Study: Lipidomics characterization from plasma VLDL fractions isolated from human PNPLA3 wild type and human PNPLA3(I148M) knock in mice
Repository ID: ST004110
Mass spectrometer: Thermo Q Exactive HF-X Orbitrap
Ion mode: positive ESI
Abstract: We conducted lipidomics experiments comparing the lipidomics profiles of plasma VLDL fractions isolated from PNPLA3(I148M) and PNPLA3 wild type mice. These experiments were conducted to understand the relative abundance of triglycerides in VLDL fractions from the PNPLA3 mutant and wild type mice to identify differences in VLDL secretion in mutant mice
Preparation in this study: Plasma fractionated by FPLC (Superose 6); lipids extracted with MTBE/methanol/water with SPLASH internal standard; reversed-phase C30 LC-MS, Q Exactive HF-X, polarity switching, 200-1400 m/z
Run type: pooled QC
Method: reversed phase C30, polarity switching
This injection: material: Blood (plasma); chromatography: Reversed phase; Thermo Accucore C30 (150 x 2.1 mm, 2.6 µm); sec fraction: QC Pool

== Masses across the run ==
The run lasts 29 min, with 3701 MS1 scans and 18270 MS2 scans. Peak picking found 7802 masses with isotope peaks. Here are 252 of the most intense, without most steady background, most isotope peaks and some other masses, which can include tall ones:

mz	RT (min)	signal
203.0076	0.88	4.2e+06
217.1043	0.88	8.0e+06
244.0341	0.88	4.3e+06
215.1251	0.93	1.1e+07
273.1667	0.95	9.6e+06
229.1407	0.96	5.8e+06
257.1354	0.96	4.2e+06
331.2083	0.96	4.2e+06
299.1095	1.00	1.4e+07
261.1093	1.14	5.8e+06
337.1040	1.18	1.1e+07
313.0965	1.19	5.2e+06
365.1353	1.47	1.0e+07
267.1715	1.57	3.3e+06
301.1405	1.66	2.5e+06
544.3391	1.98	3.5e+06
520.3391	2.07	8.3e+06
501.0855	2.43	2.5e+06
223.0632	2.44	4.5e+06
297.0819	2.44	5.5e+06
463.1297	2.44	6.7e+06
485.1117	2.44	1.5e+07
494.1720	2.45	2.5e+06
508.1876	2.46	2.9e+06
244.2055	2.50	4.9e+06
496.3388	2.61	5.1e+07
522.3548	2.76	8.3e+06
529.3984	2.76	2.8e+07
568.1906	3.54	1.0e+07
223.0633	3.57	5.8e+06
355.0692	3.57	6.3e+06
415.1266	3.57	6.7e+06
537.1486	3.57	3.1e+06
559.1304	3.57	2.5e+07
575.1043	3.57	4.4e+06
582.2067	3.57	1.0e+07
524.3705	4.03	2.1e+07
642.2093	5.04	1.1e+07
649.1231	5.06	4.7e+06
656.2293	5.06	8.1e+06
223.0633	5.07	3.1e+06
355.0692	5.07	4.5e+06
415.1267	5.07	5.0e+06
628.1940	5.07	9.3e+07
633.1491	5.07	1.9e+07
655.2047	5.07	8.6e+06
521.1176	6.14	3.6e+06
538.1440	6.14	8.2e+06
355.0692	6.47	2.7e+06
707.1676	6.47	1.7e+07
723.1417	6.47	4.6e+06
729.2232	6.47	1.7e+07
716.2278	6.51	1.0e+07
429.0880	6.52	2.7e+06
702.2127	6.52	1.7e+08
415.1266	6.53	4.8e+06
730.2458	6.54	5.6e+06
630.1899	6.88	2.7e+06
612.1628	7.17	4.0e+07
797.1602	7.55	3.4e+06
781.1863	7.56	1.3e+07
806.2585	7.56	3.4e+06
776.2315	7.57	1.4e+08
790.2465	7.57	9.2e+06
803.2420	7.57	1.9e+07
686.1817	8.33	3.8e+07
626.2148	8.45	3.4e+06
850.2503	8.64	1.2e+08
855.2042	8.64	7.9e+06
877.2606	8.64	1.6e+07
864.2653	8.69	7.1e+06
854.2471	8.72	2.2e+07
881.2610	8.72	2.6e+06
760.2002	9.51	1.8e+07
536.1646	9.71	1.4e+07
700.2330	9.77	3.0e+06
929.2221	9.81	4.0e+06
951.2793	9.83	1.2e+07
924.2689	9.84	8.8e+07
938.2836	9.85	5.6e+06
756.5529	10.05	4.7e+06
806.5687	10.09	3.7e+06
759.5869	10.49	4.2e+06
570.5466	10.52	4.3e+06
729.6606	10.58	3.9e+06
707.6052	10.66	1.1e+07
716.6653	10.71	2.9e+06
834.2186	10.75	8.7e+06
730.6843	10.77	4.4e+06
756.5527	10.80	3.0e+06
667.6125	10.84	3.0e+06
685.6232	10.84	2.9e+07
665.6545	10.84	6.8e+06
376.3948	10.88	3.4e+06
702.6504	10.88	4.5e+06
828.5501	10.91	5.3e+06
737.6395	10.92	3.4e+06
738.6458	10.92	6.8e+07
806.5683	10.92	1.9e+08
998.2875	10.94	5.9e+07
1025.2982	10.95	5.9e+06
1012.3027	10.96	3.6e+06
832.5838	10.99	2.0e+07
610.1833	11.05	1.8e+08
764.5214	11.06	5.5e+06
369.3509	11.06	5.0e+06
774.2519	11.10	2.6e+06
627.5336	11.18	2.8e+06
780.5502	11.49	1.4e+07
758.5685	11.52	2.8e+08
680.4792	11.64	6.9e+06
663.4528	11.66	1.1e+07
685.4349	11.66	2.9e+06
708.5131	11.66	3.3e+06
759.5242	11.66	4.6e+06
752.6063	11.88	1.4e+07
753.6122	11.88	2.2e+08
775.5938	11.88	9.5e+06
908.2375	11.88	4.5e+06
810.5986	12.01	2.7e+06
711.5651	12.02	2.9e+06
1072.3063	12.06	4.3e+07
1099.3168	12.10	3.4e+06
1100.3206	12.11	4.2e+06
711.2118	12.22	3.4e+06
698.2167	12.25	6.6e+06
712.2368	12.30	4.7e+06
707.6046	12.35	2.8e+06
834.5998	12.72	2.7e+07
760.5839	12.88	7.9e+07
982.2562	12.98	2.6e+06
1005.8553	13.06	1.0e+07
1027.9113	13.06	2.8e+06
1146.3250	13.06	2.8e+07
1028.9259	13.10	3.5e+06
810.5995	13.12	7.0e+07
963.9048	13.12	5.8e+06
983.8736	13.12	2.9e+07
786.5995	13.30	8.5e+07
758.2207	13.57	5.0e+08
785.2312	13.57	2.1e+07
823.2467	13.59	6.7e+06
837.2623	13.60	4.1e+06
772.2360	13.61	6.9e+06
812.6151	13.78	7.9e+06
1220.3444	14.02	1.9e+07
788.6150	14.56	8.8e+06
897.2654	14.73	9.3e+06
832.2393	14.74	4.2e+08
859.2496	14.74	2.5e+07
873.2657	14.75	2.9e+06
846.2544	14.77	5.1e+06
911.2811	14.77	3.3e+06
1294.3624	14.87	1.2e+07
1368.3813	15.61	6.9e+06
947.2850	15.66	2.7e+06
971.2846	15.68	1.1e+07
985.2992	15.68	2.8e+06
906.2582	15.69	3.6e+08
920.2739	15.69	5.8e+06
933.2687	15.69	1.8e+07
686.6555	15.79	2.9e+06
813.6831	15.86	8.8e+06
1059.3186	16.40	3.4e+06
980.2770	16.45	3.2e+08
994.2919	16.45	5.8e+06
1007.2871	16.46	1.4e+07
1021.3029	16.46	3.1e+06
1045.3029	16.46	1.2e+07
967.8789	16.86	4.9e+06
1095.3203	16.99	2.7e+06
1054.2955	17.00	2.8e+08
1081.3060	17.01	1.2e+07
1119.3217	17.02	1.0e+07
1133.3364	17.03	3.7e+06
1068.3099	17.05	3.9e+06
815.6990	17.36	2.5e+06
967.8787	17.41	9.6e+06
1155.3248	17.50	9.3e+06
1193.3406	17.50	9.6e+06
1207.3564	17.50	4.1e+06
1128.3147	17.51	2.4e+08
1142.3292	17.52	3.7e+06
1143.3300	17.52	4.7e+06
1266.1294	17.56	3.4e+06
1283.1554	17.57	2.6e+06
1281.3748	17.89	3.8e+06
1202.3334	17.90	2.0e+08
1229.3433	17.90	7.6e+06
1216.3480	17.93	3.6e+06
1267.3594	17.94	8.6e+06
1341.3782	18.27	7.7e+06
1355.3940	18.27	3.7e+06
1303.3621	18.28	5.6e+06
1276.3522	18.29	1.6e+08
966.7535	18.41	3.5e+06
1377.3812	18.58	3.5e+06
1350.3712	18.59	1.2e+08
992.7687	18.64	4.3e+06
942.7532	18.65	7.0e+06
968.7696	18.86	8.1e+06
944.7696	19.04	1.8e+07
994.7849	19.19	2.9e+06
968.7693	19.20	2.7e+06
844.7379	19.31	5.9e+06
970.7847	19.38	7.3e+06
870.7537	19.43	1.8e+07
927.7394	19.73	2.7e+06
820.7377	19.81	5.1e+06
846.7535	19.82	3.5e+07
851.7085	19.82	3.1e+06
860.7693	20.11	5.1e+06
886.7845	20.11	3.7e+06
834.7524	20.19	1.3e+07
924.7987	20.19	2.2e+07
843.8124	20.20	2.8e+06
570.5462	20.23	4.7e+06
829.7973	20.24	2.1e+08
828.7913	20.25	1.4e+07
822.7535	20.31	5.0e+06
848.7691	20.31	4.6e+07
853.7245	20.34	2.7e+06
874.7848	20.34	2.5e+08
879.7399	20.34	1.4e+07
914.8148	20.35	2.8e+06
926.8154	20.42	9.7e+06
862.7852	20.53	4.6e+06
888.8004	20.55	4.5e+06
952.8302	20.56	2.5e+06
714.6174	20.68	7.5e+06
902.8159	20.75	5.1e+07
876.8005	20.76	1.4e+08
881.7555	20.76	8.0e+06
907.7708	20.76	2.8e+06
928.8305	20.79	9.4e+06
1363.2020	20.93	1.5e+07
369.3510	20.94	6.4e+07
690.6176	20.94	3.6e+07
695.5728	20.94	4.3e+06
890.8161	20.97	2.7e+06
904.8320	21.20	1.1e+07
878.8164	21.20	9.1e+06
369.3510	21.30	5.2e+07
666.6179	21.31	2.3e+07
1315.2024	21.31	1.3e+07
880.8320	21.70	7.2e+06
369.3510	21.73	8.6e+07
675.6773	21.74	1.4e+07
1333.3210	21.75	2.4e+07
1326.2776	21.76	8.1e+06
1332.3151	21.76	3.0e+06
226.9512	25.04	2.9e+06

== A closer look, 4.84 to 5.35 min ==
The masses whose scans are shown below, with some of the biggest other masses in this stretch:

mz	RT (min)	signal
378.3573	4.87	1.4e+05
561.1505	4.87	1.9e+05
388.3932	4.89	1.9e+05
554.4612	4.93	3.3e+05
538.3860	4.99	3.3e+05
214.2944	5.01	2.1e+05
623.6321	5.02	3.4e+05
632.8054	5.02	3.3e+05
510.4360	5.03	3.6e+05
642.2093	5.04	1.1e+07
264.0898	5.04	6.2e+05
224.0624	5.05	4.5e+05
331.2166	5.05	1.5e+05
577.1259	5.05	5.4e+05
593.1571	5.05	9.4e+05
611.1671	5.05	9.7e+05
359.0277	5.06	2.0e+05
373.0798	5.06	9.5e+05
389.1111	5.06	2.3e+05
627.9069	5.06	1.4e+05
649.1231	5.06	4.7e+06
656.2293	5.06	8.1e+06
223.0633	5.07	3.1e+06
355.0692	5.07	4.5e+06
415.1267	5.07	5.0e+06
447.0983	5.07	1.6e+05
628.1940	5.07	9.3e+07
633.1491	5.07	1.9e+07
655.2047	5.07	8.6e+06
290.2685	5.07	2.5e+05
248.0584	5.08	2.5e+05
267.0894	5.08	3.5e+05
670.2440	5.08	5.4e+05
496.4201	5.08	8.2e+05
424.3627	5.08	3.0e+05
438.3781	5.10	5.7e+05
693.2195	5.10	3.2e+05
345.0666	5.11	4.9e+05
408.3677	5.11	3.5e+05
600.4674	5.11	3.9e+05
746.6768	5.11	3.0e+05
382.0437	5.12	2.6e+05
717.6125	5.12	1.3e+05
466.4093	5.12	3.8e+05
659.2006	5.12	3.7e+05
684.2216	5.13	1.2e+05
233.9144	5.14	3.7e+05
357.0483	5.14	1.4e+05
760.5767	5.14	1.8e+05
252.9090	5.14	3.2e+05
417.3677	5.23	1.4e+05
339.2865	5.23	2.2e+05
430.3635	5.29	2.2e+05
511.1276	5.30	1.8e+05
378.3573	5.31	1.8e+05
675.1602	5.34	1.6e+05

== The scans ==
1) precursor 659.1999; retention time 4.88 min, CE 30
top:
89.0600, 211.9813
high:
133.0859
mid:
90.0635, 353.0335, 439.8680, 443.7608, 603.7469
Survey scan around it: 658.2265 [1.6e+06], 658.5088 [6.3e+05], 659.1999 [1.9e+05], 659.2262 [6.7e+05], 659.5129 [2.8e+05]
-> By mass alone: 133.0859 C6H13O3+, 89.0600 C4H9O2+. Possible markers: 133.0859 (polyethylene glycol unit), 89.0600 (polyethylene glycol unit). The spectrum may be mixed.

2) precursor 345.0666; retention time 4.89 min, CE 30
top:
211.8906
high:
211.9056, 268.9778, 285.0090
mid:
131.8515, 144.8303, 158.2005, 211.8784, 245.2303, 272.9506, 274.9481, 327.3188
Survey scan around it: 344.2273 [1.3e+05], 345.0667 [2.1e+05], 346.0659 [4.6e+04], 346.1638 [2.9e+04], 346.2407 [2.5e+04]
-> Likely inorganic or metal-containing ion.

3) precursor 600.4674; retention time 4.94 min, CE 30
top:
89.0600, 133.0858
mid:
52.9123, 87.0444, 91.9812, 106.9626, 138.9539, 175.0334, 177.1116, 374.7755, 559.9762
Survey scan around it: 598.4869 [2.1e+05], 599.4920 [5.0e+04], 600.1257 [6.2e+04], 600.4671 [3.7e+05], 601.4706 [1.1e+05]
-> [M+NH4]+ of C30H62O10: Polidocanol, CCCCCCCCCCCCOCCOCCOCCOCCOCCOCCOCCOCCOCCO, or an isomer much like it. Likely class: Organooxygen compounds.
Candidates for C30H62O10 [M+NH4]+, with the chance of each: Polidocanol, CCCCCCCCCCCCOCCOCCOCCOCCOCCOCCOCCOCCOCCO (0.43) | none of these (0.57)
Assigned peaks: 87.0444: C4H7O2+ | 89.0600: C4H9O2+ | 133.0858: C6H13O3+ | 177.1116: C8H17O4+

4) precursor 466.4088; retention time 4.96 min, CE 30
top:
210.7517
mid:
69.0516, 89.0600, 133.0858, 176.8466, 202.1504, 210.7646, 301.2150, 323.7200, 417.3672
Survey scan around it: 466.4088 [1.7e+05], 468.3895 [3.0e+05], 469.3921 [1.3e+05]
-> By mass alone: 133.0858 C6H13O3+, 89.0600 C4H9O2+. Possible markers: 133.0858 (polyethylene glycol unit), 89.0600 (polyethylene glycol unit).

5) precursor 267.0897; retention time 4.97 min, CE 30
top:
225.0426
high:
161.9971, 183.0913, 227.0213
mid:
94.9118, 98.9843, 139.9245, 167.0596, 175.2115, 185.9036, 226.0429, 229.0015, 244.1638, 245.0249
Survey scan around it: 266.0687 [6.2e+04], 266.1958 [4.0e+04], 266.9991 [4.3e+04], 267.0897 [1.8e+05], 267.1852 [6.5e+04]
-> Likely siloxane background ion.

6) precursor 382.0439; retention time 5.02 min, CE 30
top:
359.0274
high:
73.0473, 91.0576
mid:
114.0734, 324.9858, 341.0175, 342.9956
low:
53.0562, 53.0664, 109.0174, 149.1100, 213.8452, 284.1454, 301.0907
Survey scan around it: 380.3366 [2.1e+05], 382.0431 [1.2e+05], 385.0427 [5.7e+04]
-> Likely siloxane background ion.

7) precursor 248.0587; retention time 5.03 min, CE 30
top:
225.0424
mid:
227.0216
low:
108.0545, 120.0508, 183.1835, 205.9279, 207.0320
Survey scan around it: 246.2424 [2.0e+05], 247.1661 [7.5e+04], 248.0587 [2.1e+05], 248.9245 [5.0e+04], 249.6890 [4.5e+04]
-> Likely siloxane background ion.

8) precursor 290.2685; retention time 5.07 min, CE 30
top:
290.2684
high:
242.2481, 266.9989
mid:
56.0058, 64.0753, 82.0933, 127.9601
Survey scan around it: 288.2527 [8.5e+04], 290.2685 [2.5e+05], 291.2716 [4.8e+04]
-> Best ion formula, uncertain: C16H36NO3+. This scan alone may not settle the call.

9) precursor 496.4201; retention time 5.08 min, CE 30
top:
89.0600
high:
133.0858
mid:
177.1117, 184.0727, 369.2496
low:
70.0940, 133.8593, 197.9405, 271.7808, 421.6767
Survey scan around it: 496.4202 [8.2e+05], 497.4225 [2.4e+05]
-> [M+NH4]+ of C26H54O7; a weak lead is 3,6,9,12,15,18-Hexaoxadotriacontan-1-ol, CCCCCCCCCCCCCCOCCOCCOCCOCCOCCOCCO or something close to it. Likely class: Organooxygen compounds.
Candidates for C26H54O7 [M+NH4]+, with the chance of each: 3,6,9,12,15,18-Hexaoxadotriacontan-1-ol, CCCCCCCCCCCCCCOCCOCCOCCOCCOCCOCCO (0.28) | none of these (0.72)

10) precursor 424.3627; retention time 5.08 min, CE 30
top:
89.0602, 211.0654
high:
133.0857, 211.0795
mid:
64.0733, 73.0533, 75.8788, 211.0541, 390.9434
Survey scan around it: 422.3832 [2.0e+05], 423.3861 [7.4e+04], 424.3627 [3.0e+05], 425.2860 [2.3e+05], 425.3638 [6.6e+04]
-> Composition C22H50NO6+; not identified further. This scan alone may not settle the call. Much of the strong signal is not assigned to this ion.

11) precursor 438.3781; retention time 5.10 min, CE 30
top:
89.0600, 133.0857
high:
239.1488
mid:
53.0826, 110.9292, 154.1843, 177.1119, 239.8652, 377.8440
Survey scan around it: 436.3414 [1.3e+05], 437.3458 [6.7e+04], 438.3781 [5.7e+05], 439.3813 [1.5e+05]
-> C23H52NO6+; most likely C23H48O6 as [M+NH4]+. No structure assigned. Likely class: Organooxygen compounds.
Candidates for C23H48O6 [M+NH4]+, with the chance of each: 2-[2-[2-[2-(2-tridecoxyethoxy)ethoxy]ethoxy]ethoxy]ethanol, CCCCCCCCCCCCCOCCOCCOCCOCCOCCO (0.13) | CCCCCCCCCCCC(C)OCCOCCOCCOCCOCCO (in silico) (0.08) | CCCCCCCC(CCCCC)OCCOCCOCCOCCOCCO (0.03) | none of these (0.76)
Assigned peaks: 239.1488: C10H23O6+ (loss of C13H29N)

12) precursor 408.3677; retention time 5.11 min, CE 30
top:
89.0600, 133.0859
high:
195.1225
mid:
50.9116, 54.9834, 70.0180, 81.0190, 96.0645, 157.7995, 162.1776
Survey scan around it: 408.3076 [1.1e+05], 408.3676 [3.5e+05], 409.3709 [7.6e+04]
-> [M+NH4]+ of C22H46O5; a weak lead is 2-[2-[2-(2-tetradecoxyethoxy)ethoxy]ethoxy]ethanol, CCCCCCCCCCCCCCOCCOCCOCCOCCO or something close to it. Likely class: Organooxygen compounds.
Candidates for C22H46O5 [M+NH4]+, with the chance of each: 2-[2-[2-(2-tetradecoxyethoxy)ethoxy]ethoxy]ethanol, CCCCCCCCCCCCCCOCCOCCOCCOCCO (0.36) | none of these (0.64)
Assigned peaks: 195.1225: C8H19O5+

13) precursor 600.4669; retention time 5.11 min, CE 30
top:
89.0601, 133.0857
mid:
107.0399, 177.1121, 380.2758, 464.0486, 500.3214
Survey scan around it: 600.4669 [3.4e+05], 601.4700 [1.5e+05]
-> [M+NH4]+ of C30H62O10: Polidocanol, CCCCCCCCCCCCOCCOCCOCCOCCOCCOCCOCCOCCOCCO, or an isomer much like it. Likely class: Organooxygen compounds.
Candidates for C30H62O10 [M+NH4]+, with the chance of each: Polidocanol, CCCCCCCCCCCCOCCOCCOCCOCCOCCOCCOCCOCCOCCO (0.43) | none of these (0.57)
Assigned peaks: 89.0601: C4H9O2+ | 133.0857: C6H13O3+ | 177.1121: C8H17O4+

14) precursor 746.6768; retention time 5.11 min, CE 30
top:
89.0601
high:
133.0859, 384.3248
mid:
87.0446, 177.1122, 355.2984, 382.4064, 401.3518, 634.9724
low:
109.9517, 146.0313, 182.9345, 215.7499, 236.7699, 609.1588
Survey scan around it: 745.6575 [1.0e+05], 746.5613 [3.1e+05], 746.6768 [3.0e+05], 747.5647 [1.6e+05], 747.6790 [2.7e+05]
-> By mass alone: 133.0859 C6H13O3+, 89.0601 C4H9O2+, 87.0446 C4H7O2+. Possible markers: 133.0859 (polyethylene glycol unit), 89.0601 (polyethylene glycol unit). The spectrum may be mixed.

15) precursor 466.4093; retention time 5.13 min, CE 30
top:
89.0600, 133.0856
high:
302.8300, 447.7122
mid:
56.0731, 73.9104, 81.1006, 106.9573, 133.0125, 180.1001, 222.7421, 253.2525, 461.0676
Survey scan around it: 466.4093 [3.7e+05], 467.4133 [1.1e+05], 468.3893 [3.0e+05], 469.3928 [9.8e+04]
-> By mass alone: 133.0856 C6H13O3+, 89.0600 C4H9O2+. Possible markers: 133.0856 (polyethylene glycol unit), 89.0600 (polyethylene glycol unit).

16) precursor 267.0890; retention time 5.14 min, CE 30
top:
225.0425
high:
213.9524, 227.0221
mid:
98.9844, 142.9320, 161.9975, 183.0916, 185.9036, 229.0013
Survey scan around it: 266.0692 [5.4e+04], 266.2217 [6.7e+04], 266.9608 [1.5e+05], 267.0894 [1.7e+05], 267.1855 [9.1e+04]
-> Likely siloxane background ion. The spectrum may be mixed.

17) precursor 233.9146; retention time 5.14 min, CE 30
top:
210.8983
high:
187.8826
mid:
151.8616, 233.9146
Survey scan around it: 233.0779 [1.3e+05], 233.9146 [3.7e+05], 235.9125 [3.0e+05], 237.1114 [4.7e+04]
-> Likely inorganic or metal-containing ion.

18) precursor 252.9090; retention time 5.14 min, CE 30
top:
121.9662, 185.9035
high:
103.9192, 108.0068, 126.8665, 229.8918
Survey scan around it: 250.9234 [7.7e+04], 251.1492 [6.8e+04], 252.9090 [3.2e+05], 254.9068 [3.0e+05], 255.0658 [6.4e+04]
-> Likely inorganic or metal-containing ion.

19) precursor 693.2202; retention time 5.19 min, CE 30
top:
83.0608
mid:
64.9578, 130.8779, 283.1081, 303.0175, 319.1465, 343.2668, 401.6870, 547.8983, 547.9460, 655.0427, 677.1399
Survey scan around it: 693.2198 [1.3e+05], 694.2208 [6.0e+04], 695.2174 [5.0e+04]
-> By mass alone: 83.0608 C4H7N2+. Ranked ion formulas (unconfirmed): C40H34N2NaO8+ 0.16.

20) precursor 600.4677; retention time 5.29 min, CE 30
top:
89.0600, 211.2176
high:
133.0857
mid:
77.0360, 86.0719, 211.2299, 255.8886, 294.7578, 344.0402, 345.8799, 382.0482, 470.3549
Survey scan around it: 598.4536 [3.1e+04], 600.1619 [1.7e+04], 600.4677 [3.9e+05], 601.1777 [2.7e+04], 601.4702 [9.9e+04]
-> [M+NH4]+ of C30H62O10: Polidocanol, CCCCCCCCCCCCOCCOCCOCCOCCOCCOCCOCCOCCOCCO, or an isomer much like it. Likely class: Organooxygen compounds.
Candidates for C30H62O10 [M+NH4]+, with the chance of each: Polidocanol, CCCCCCCCCCCCOCCOCCOCCOCCOCCOCCOCCOCCOCCO (0.44) | CCCCCCCOCCOCCOCCOCCOCCOCCOCCOCCOCCOCCCCC (0.10) | CCCCCCOCCOCCOCCOCCOCCOCCOCCOCCOCCOCCCCCC (0.08) | CCCCCCCCOCCOCCOCCOCCOCCOCCOCCOCCOCCOCCCC (0.04) | none of these (0.34)
Assigned peaks: 89.0600: C4H9O2+ | 133.0857: C6H13O3+

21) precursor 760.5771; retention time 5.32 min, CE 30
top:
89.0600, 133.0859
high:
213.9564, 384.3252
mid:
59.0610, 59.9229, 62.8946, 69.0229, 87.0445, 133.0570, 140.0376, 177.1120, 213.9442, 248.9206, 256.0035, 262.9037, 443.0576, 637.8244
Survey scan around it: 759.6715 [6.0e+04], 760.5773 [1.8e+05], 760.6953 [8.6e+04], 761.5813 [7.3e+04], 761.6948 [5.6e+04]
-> C38H82NO13+; most likely C38H78O13 as [M+NH4]+. No structure assigned.
Candidates for C38H78O13 [M+NH4]+, with the chance of each: CCCCCCCCCCCCCCOCCOCCOCCOCCOCCOCCOCCOCCOCCOCCOCCOCCO (0.30) | none of these (0.70)
Assigned peaks: 87.0445: C4H7O2+ | 89.0600: C4H9O2+ | 133.0859: C6H13O3+ | 177.1120: C8H17O4+

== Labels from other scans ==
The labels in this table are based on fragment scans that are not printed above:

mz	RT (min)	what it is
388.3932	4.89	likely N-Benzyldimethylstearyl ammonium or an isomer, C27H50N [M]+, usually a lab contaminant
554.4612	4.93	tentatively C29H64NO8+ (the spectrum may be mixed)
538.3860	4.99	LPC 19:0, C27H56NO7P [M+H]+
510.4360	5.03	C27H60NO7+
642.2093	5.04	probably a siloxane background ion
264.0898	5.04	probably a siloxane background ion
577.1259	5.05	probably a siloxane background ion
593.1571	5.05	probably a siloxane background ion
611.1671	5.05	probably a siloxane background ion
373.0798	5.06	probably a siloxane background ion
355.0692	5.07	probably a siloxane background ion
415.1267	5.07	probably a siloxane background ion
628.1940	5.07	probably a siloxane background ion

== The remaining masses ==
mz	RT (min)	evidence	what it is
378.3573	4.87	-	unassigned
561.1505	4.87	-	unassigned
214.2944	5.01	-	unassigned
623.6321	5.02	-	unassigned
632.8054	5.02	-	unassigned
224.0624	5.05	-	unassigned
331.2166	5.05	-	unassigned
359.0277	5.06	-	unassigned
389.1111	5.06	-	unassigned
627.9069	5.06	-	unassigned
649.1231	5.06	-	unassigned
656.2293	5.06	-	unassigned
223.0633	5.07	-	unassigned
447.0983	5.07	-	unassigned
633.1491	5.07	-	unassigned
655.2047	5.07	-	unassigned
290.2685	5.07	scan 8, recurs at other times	tentatively C16H36NO3+ (perhaps background, or a peak's tail)
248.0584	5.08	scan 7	probably a siloxane background ion
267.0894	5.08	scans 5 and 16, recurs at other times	probably a siloxane background ion (perhaps background, or a peak's tail)
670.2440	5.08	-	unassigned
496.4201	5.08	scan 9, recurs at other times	tentatively 3,6,9,12,15,18-Hexaoxadotriacontan-1-ol or an isomer, C26H54O7 [M+NH4]+, usually a lab contaminant (perhaps background, or a peak's tail)
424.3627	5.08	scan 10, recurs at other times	probably C22H50NO6+ (the spectrum may be mixed) (perhaps background, or a peak's tail)
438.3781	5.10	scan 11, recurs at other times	probably C23H48O6 [M+NH4]+ (perhaps background, or a peak's tail)
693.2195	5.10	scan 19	unassigned
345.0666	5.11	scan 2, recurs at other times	probably an inorganic or metal-containing ion (perhaps background, or a peak's tail)
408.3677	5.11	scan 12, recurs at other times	tentatively 2-[2-[2-(2-tetradecoxyethoxy)ethoxy]ethoxy]ethanol or an isomer, C22H46O5 [M+NH4]+, usually a lab contaminant (perhaps background, or a peak's tail)
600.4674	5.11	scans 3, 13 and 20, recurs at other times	Polidocanol or an isomer, C30H62O10 [M+NH4]+, usually a lab contaminant (perhaps background, or a peak's tail)
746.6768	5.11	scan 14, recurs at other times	unassigned (perhaps background, or a peak's tail)
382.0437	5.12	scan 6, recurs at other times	probably a siloxane background ion (perhaps background, or a peak's tail)
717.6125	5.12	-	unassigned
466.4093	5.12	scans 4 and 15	unassigned
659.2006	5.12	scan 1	unassigned
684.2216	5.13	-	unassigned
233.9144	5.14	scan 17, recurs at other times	probably an inorganic or metal-containing ion (perhaps background, or a peak's tail)
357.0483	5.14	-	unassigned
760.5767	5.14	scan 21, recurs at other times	probably C38H78O13 [M+NH4]+ (perhaps background, or a peak's tail)
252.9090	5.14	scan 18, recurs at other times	probably an inorganic or metal-containing ion (perhaps background, or a peak's tail)
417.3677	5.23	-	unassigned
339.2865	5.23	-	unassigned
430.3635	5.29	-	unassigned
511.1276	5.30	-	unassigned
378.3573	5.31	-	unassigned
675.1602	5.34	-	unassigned